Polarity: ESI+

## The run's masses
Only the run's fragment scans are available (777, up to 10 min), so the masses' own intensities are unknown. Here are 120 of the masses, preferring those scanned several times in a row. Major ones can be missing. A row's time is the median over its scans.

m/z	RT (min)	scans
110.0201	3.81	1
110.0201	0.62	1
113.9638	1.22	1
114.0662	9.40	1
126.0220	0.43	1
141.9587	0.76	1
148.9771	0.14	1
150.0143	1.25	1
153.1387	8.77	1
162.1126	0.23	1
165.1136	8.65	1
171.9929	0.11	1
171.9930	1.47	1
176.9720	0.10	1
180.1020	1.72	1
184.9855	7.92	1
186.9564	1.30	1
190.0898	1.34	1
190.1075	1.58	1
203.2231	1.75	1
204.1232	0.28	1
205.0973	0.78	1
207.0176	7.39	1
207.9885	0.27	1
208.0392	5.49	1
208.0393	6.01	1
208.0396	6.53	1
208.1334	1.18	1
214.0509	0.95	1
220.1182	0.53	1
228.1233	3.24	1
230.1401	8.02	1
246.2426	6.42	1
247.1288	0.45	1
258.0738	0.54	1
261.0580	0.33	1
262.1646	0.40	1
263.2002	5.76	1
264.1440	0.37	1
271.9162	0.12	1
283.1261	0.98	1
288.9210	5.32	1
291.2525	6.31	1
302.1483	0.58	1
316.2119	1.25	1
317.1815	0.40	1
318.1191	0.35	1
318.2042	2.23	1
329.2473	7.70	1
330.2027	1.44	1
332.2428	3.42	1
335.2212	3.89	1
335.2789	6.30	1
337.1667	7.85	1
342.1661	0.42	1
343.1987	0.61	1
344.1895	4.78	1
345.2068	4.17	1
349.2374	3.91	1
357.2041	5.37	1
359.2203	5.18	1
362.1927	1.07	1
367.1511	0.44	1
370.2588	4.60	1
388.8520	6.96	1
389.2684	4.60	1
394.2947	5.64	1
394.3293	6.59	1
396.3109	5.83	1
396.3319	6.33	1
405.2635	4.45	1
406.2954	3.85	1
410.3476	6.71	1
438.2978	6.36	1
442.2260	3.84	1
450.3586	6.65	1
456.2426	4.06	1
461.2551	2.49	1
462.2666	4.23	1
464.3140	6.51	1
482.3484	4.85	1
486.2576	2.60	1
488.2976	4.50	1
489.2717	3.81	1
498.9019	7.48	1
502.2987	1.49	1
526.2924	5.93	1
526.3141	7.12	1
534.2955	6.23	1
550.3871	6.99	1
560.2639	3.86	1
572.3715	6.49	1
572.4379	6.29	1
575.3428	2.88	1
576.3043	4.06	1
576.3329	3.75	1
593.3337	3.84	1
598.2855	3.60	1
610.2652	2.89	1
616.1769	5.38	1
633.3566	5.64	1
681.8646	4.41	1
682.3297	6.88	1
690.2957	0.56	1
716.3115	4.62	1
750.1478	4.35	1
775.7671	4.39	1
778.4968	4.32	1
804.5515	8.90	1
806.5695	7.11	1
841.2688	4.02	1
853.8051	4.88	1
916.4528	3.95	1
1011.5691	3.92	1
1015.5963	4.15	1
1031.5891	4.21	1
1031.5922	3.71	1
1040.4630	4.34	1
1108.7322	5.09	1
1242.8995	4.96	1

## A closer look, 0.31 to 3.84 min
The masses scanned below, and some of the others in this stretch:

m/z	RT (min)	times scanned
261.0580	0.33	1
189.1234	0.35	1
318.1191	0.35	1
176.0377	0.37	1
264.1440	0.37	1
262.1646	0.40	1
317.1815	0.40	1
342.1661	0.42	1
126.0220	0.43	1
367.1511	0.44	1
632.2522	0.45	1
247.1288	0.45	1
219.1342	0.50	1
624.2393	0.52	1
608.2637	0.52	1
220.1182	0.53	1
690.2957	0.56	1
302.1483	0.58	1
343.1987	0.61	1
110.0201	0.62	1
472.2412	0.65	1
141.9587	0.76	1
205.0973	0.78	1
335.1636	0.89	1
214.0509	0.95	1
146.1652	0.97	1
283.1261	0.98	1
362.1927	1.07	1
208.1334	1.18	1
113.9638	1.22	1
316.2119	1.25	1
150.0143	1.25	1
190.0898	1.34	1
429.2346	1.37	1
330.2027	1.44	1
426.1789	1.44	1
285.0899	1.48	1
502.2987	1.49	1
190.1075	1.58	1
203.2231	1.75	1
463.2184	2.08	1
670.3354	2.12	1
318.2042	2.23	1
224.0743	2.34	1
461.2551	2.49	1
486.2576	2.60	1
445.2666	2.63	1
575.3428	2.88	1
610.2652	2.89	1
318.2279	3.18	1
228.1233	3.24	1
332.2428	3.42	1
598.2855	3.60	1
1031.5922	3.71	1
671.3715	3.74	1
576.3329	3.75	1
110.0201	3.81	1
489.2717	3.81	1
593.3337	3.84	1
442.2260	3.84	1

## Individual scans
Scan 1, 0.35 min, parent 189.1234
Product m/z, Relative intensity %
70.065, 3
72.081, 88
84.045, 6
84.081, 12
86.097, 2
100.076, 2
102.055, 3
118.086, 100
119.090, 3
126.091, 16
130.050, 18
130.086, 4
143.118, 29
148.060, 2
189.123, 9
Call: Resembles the [M+H]+ spectrum of Gly-Val (CC(C)C(NC(=O)CN)C(=O)O, m/z 175.1077); the precursor differs by +CH2. 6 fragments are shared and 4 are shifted. Formula C8H16N2O3, [M+H]+. Most simply one more CH2 (methylated form or homolog), position undetermined. The scaffold is a hypothesis.
Annotated peaks: 70.065 C4H8N+ (loss of C4H9NO3); 72.081 C4H10N+ (loss of C4H7NO3); 84.045 C4H6NO+ (loss of C4H11NO2); 84.081 C5H10N+ (loss of C3H7NO3); 86.097 C5H12N+ (loss of C3H5NO3); 118.086 C5H12NO2+ (loss of C3H5NO); 130.086 C6H12NO2+ (loss of C2H5NO); 143.118 C7H15N2O+ (loss of CH2O2); 189.123 precursor

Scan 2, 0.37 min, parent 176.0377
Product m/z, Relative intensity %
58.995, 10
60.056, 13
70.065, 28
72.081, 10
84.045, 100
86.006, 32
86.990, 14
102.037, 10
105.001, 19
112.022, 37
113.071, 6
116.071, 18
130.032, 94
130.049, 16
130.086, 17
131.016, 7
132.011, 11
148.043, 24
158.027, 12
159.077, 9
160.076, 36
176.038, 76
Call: Ion formula C6H10NO3S+; adduct and structure open. (p = 0.93). Class: Carboxylic acids and derivatives.
Annotated peaks: 58.995 C2H3S+ (loss of C4H7NO3); 70.065 C4H8N+ (loss of C2H2O3S); 72.081 C4H10N+ (loss of C2O3S); 84.045 C4H6NO+ (loss of C2H4O2S); 86.006 C3H4NS+ (loss of C3H6O3); 86.990 C3H3OS+ (loss of C3H7NO2); 102.037 C4H8NS+ (loss of C2H2O3); 105.001 C3H5O2S+ (loss of C3H5NO); 112.022 C5H6NS+ (loss of CH2O2 + H2O); 116.071 C5H10NO2+ (loss of COS); 130.032 C5H8NOS+ (loss of CH2O2); 131.016 C5H7O2S+ (loss of CH3NO); 132.011 C4H6NO2S+ (loss of C2H4O); 148.043 C5H10NO2S+ (loss of CO); 158.027 C6H8NO2S+ (loss of H2O); 176.038 precursor

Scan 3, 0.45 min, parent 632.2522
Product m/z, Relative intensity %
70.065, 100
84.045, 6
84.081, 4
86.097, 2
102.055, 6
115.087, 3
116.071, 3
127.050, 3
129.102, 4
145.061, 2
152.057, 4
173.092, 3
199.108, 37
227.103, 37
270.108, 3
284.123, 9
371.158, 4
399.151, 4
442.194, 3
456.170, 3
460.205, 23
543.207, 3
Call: C24H38N7O13+; most likely C24H37N7O13 as [M+H]+. No structure assigned. (p = 0.97). Class: Polypeptides.
Candidates for C24H37N7O13 [M+H]+, with the chance of each: CC(NC(=O)C(CO)NC(=O)CNC(=O)C(CCC(=O)O)NC(=O)C1CCCN1C(=O)C(CC(=O)O)NC(=O)CN)C(=O)O (in silico), p=18%; other, p=82%
Annotated peaks: 70.065 C4H8N+; 84.045 C4H6NO+; 84.081 C5H10N+; 102.055 C4H8NO2+; 129.102 C6H13N2O+; 199.108 C9H15N2O3+; 227.103 C10H15N2O4+; 460.205 C18H30N5O9+ (loss of C6H8N2O4)

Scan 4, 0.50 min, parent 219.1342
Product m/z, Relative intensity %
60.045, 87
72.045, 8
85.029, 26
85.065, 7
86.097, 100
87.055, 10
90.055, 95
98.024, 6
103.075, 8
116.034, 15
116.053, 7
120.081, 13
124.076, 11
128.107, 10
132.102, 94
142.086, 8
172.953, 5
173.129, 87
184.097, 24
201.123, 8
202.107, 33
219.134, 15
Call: Level 3: C9H18N2O4 | [M+H]+ | Serylleucine or isomer | CC(C)CC(NC(=O)C(N)CO)C(=O)O. Belongs to Organic acids and derivatives / Carboxylic acids and derivatives.
Annotated peaks: 60.045 C2H6NO+ (loss of C7H13NO3); 86.097 C5H12N+ (loss of C4H7NO4); 87.055 C3H7N2O+ (loss of C6H12O3); 90.055 C3H8NO2+ (loss of C6H11NO2); 128.107 C7H14NO+ (loss of C2H5NO3); 132.102 C6H14NO2+ (loss of C3H5NO2); 173.129 C8H17N2O2+ (loss of CH2O2); 184.097 C9H14NO3+ (loss of H2O + NH3); 201.123 C9H17N2O3+ (loss of H2O); 202.107 C9H16NO4+ (loss of NH3); 219.134 precursor

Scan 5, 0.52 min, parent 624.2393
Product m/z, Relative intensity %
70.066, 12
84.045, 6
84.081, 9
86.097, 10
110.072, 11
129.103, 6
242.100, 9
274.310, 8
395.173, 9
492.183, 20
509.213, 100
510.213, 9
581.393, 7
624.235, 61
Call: Fragments with one fitting formula: 129.103 C6H13N2O+, 110.072 C5H8N3+, 86.097 C5H12N+, 84.081 C5H10N+, 84.045 C4H6NO+, 70.066 C4H8N+. Formula: undetermined. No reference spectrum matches.

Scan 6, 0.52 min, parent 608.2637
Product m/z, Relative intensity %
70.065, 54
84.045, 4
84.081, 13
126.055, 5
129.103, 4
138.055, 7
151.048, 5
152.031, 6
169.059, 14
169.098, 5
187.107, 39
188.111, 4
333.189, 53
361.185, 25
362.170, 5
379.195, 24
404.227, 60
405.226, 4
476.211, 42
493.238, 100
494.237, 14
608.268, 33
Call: C24H39N7NaO10+; most likely C24H39N7O10 as [M+Na]+. No structure assigned. (p = 0.73).
Annotated peaks: 70.065 C4H8N+; 84.081 C5H10N+; 126.055 C6H8NO2+; 129.103 C6H13N2O+; 138.055 C7H8NO2+; 151.048 C5H8N2NaO2+; 169.059 C5H10N2NaO3+; 169.098 C8H13N2O2+; 187.107 C8H15N2O3+; 362.170 C16H25N3NaO5+; 493.238 C20H34N6NaO7+ (loss of C4H5NO3); 608.268 precursor

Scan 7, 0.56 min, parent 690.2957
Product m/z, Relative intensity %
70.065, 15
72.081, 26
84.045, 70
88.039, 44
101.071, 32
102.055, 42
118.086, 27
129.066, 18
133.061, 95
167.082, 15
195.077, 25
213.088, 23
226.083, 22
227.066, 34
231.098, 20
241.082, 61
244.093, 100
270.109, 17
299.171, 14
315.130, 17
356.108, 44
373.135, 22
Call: C27H44N7O14+; most likely C27H43N7O14 as [M+H]+. No structure assigned. (p = 0.92).
Candidates for C27H43N7O14 [M+H]+, with the chance of each: CC(NC(=O)C(CCC(N)=O)NC(=O)C(CC(=O)O)NC(=O)C(CCC(=O)O)NC(=O)C(N)CCC(=O)O)C(=O)NC(C(=O)O)C(C)C (in silico), p=19%; other, p=81%
Annotated peaks: 70.065 C4H8N+; 72.081 C4H10N+; 84.045 C4H6NO+; 88.039 C3H6NO2+; 101.071 C4H9N2O+; 102.055 C4H8NO2+; 118.086 C5H12NO2+; 129.066 C5H9N2O2+; 133.061 C4H9N2O3+; 167.082 C8H11N2O2+; 195.077 C9H11N2O3+; 227.066 C9H11N2O5+; 231.098 C9H15N2O5+; 241.082 C10H13N2O5+; 244.093 C9H14N3O5+

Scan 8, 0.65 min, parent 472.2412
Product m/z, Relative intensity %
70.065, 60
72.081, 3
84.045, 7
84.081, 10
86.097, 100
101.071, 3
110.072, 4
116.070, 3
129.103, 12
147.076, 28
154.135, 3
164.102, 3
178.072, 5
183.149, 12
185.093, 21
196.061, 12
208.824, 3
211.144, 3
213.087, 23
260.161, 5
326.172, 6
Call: C20H34N5O8+; most likely C20H33N5O8 as [M+H]+. No structure assigned. (p = 0.99).
Candidates for C20H33N5O8 [M+H]+, with the chance of each: CCC(C)C(NC(=O)C1CCCN1C(=O)C(N)CC(=O)O)C(=O)NC(CCC(N)=O)C(=O)O (in silico), p=11%; other, p=89%
Annotated peaks: 70.065 C4H8N+; 84.045 C4H6NO+; 84.081 C5H10N+; 86.097 C5H12N+; 129.103 C6H13N2O+; 147.076 C5H11N2O3+; 178.072 C7H8N5O+; 183.149 C10H19N2O+; 185.093 C8H13N2O3+; 196.061 C9H10NO4+; 213.087 C9H13N2O4+; 260.161 C11H22N3O4+; 326.172 C15H24N3O5+ (loss of C5H10N2O3)

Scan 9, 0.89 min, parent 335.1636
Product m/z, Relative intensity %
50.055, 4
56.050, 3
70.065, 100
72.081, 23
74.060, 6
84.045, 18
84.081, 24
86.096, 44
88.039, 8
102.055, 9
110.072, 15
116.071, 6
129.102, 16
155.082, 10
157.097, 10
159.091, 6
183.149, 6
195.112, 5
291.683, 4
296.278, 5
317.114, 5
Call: Fragments with one fitting formula: 159.091 C10H11N2+, 157.097 C7H13N2O2+, 155.082 C7H11N2O2+, 129.102 C6H13N2O+, 116.071 C5H10NO2+, 110.072 C5H8N3+, 102.055 C4H8NO2+, 88.039 C3H6NO2+, 86.096 C5H12N+, 84.081 C5H10N+, 84.045 C4H6NO+, 74.060 C3H8NO+, 72.081 C4H10N+, 70.065 C4H8N+. Tentative formulas, best first: C14H27N2O5S+, score 0.28. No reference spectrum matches.

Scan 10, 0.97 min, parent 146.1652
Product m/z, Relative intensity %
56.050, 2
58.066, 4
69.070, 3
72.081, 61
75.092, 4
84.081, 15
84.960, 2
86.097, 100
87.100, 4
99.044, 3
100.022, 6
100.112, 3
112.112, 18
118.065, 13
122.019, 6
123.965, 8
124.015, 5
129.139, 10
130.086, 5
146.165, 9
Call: C7H20N3+; most likely C7H19N3 as [M+H]+. No structure assigned. (p = 0.98). Class: Organonitrogen compounds.
Annotated peaks: 58.066 C3H8N+ (loss of C4H12N2); 72.081 C4H10N+ (loss of C3H10N2); 75.092 C3H11N2+ (loss of C4H9N); 86.097 C5H12N+ (loss of C2H8N2); 129.139 C7H17N2+ (loss of NH3); 146.165 precursor

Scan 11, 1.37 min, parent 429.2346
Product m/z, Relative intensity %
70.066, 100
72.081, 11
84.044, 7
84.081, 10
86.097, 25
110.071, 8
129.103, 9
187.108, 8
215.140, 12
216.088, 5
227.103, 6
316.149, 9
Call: C19H33N4O7+; most likely C19H32N4O7 as [M+H]+. No structure assigned. (p = 0.97).
Annotated peaks: 70.066 C4H8N+; 72.081 C4H10N+; 84.044 C4H6NO+; 84.081 C5H10N+; 86.097 C5H12N+; 110.071 C5H8N3+; 129.103 C6H13N2O+; 187.108 C8H15N2O3+; 215.140 C10H19N2O3+; 216.088 C9H14NO5+; 227.103 C10H15N2O4+

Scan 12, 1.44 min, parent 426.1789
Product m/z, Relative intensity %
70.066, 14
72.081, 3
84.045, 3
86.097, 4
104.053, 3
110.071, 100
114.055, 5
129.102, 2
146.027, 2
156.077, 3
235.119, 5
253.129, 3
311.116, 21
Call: C18H28N5O5S+; most likely C18H27N5O5S as [M+H]+. No structure assigned. (p = 0.97). Class: Carboxylic acids and derivatives.
Candidates for C18H27N5O5S [M+H]+, with the chance of each: CSCCC(NC(C)=O)C(=O)NC(Cc1cnc[nH]1)C(=O)N1CCCC1C(=O)O (in silico), p=22%; other, p=78%
Annotated peaks: 70.066 C4H8N+; 110.071 C5H8N3+; 114.055 C5H8NO2+; 235.119 C11H15N4O2+ (loss of C7H13NO3S)

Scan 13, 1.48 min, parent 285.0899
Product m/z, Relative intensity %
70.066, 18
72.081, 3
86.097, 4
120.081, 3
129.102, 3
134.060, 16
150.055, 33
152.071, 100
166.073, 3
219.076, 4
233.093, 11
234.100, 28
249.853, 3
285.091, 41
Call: Tentative formulas, best first: C12H17N2O4S+, score 0.76. The first would be C12H16N2O4S as [M+H]+. Under C12H17N2O4S+: fragment formulas: 233.093 C12H13N2O3+, 152.071 C8H10NO2+, 150.055 C8H8NO2+, 134.060 C8H8NO+, 86.097 C5H12N+, 70.066 C4H8N+. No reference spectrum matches.

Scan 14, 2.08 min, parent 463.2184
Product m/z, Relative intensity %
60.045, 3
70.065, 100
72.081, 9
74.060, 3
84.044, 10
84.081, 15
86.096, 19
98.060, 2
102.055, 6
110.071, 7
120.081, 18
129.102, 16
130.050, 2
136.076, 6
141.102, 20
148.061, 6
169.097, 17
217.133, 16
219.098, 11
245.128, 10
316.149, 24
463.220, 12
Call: C22H31N4O7+; most likely C22H30N4O7 as [M+H]+. No structure assigned. (p = 0.99). Class: Polypeptides.
Candidates for C22H30N4O7 [M+H]+, with the chance of each: CC(NC(=O)C1CCCN1C(=O)C(N)Cc1ccccc1)C(=O)NC(CCC(=O)O)C(=O)O (in silico), p=22%; other, p=78%
Annotated peaks: 70.065 C4H8N+; 72.081 C4H10N+; 84.044 C4H6NO+; 84.081 C5H10N+; 86.096 C5H12N+; 102.055 C4H8NO2+; 110.071 C5H8N3+; 120.081 C8H10N+; 129.102 C6H13N2O+; 136.076 C8H10NO+; 141.102 C7H13N2O+; 148.061 C5H10NO4+; 169.097 C8H13N2O2+; 217.133 C13H17N2O+; 219.098 C8H15N2O5+; 245.128 C14H17N2O2+; 463.220 precursor

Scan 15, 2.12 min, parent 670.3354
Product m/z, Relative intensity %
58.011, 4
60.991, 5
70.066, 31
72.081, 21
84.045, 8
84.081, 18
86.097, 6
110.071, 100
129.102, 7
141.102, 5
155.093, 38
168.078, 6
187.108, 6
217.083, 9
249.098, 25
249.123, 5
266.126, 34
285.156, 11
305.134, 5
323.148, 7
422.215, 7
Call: C28H48N9O8S+; most likely C28H47N9O8S as [M+H]+. No structure assigned. (p = 0.90). Class: Carboxylic acids and derivatives.
Candidates for C28H47N9O8S [M+H]+, with the chance of each: CSCCC(NC(=O)C(NC(=O)CNC(=O)C(CCC(N)=O)NC(=O)C(N)Cc1cnc[nH]1)C(C)C)C(=O)NC(C(=O)O)C(C)C (in silico), p=18%; other, p=82%
Annotated peaks: 70.066 C4H8N+; 72.081 C4H10N+; 84.045 C4H6NO+; 84.081 C5H10N+; 86.097 C5H12N+; 110.071 C5H8N3+; 129.102 C6H13N2O+; 141.102 C7H13N2O+; 155.093 C6H11N4O+; 187.108 C8H15N2O3+; 249.123 C13H17N2O3+; 266.126 C11H16N5O3+

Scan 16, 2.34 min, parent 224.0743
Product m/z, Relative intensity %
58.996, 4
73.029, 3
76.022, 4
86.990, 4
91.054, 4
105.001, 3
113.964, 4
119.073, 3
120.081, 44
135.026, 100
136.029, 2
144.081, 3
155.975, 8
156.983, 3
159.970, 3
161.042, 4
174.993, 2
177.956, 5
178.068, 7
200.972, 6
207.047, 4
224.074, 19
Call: [M+H]+ of C11H13NO2S; best candidate, uncertain: 2-benzyl-1,3-thiazolidine-4-carboxylic acid, O=C(O)C1CSC(Cc2ccccc2)N1. (p = 0.67). Class: Carboxylic acids and derivatives.
Candidates for C11H13NO2S [M+H]+, with the chance of each: 2-benzyl-1,3-thiazolidine-4-carboxylic acid, O=C(O)C1CSC(Cc2ccccc2)N1, p=67%; 2-(4-methylphenyl)-1,3-thiazolidine-4-carboxylic acid, Cc1ccc(C2NC(C(=O)O)CS2)cc1, p=4%; other, p=29%
Annotated peaks: 58.996 C2H3S+ (loss of C9H11NO2); 76.022 C2H6NS+ (loss of C9H8O2); 120.081 C8H10N+ (loss of C3H4O2S); 135.026 C8H7S+ (loss of C3H7NO2); 161.042 C10H9S+ (loss of CH5NO2); 178.068 C10H12NS+ (loss of CH2O2); 207.047 C11H11O2S+ (loss of NH3); 224.074 precursor

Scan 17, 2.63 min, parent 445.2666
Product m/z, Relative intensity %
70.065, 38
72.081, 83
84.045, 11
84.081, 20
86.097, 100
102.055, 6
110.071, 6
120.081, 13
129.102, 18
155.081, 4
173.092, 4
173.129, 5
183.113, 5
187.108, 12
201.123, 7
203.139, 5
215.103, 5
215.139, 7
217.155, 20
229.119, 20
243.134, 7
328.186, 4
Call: C20H37N4O7+; most likely C20H36N4O7 as [M+H]+. No structure assigned. (p = 0.91).
Candidates for C20H36N4O7 [M+H]+, with the chance of each: CCC(C)C(NC(=O)C(C)NC(=O)C(CCC(=O)O)NC(=O)C(N)CC(C)C)C(=O)O (in silico), p=10%; other, p=90%
Annotated peaks: 70.065 C4H8N+; 72.081 C4H10N+; 84.045 C4H6NO+; 84.081 C5H10N+; 86.097 C5H12N+; 102.055 C4H8NO2+; 110.071 C5H8N3+; 120.081 C8H10N+; 129.102 C6H13N2O+; 155.081 C7H11N2O2+; 173.092 C7H13N2O3+; 173.129 C8H17N2O2+; 183.113 C9H15N2O2+; 187.108 C8H15N2O3+; 201.123 C9H17N2O3+; 203.139 C9H19N2O3+; 215.103 C9H15N2O4+; 215.139 C10H19N2O3+; 217.155 C10H21N2O3+; 229.119 C10H17N2O4+; 243.134 C11H19N2O4+; 328.186 C15H26N3O5+ (loss of C5H11NO2)

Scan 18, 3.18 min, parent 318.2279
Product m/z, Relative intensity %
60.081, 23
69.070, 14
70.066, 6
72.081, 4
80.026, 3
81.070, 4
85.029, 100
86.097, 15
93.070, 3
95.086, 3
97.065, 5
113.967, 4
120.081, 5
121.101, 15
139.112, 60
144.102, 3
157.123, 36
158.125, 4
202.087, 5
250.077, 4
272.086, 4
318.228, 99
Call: Fragments are those of a acylcarnitine. Mass fits CAR 9:0;O, C16H31NO5, as [M+H]+.
Annotated peaks: 60.081 C3H10N+; 69.070 C5H9+; 70.066 C4H8N+; 81.070 C6H9+; 85.029 C4H5O2+; 86.097 C5H12N+; 97.065 C6H9O+; 120.081 C8H10N+; 121.101 C9H13+; 139.112 C9H15O+ (loss of C7H17NO4); 157.123 C9H17O2+ (loss of C7H15NO3); 318.228 precursor

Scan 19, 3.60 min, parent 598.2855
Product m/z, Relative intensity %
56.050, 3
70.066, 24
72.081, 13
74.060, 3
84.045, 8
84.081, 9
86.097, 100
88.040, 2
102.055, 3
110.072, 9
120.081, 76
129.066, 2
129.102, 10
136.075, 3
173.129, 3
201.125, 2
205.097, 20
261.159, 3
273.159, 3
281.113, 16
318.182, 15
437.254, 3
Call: Ion formula C30H40N5O8+; adduct and structure open. (p = 1.00). Class: Polypeptides.
Annotated peaks: 70.066 C4H8N+; 72.081 C4H10N+; 84.045 C4H6NO+; 84.081 C5H10N+; 86.097 C5H12N+; 110.072 C5H8N3+; 120.081 C8H10N+; 129.102 C6H13N2O+; 205.097 C11H13N2O2+; 281.113 C13H17N2O5+; 318.182 C17H24N3O3+

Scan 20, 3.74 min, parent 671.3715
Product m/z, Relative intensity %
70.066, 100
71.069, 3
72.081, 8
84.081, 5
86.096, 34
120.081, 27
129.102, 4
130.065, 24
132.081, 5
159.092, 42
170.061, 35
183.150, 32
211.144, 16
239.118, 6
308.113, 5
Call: Fragments with one fitting formula: 159.092 C10H11N2+, 132.081 C9H10N+, 130.065 C9H8N+, 120.081 C8H10N+, 86.096 C5H12N+, 72.081 C4H10N+, 70.066 C4H8N+. Formula: undetermined. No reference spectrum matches.

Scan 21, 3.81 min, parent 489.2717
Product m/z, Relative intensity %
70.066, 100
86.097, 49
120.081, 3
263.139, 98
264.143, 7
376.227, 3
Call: Ion formula C25H37N4O6+; adduct and structure open. (p = 0.95).
Annotated peaks: 70.066 C4H8N+; 86.097 C5H12N+; 263.139 C14H19N2O3+

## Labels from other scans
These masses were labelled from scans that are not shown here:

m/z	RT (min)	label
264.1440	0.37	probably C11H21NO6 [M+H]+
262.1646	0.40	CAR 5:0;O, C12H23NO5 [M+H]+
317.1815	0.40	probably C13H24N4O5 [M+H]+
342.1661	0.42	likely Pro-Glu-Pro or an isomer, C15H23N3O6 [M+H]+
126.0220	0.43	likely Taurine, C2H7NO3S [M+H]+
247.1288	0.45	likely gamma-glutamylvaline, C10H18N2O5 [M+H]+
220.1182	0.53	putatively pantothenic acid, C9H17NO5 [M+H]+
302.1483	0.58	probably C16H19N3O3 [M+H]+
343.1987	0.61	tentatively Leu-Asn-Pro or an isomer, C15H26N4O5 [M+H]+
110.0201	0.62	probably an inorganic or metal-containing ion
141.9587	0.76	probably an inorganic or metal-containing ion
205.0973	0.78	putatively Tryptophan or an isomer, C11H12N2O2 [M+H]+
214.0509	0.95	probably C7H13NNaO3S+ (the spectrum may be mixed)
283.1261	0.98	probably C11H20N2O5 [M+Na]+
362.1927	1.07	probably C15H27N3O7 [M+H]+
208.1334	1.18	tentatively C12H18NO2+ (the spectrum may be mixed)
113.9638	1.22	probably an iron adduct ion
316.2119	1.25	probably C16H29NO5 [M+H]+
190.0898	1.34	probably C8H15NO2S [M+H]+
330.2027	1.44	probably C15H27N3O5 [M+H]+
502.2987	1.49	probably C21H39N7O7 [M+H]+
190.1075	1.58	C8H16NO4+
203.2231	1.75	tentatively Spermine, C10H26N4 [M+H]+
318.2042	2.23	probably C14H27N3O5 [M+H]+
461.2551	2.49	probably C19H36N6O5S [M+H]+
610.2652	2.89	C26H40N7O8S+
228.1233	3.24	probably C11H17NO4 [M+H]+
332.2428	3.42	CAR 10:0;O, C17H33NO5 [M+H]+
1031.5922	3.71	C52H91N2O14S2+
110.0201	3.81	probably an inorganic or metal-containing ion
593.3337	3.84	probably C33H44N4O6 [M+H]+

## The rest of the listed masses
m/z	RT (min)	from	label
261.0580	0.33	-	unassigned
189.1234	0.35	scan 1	probably C8H16N2O3 [M+H]+
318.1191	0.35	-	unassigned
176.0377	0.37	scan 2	C6H10NO3S+
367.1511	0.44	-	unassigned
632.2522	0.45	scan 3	probably C24H37N7O13 [M+H]+
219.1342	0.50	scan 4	tentatively Serylleucine or an isomer, C9H18N2O4 [M+H]+
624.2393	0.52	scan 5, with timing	probably [M+K]+ of the molecule that gives 608.2637 (C24H39N7O10)
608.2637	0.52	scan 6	probably C24H39N7O10 [M+Na]+
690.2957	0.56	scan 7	probably C27H43N7O14 [M+H]+
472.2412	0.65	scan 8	probably C20H33N5O8 [M+H]+
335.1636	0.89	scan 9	unassigned
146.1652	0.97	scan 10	probably C7H19N3 [M+H]+
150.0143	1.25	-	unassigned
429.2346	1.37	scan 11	probably C19H32N4O7 [M+H]+
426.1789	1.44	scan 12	probably C18H27N5O5S [M+H]+
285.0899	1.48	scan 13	unassigned
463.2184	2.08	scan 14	probably C22H30N4O7 [M+H]+
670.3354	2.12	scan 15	probably C28H47N9O8S [M+H]+
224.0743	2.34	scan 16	tentatively 2-benzyl-1,3-thiazolidine-4-carboxylic acid, C11H13NO2S [M+H]+
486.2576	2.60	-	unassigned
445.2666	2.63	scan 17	probably C20H36N4O7 [M+H]+
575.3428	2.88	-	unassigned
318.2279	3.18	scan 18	CAR 9:0;O, C16H31NO5 [M+H]+
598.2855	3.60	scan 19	C30H40N5O8+
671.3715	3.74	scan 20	unassigned
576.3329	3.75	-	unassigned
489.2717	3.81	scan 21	C25H37N4O6+
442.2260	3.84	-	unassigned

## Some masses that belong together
- At 0.52 min, 2 masses probably come from one molecule, C24H39N7O10: 608.2637 [M+Na]+ and 624.2393 [M+K]+.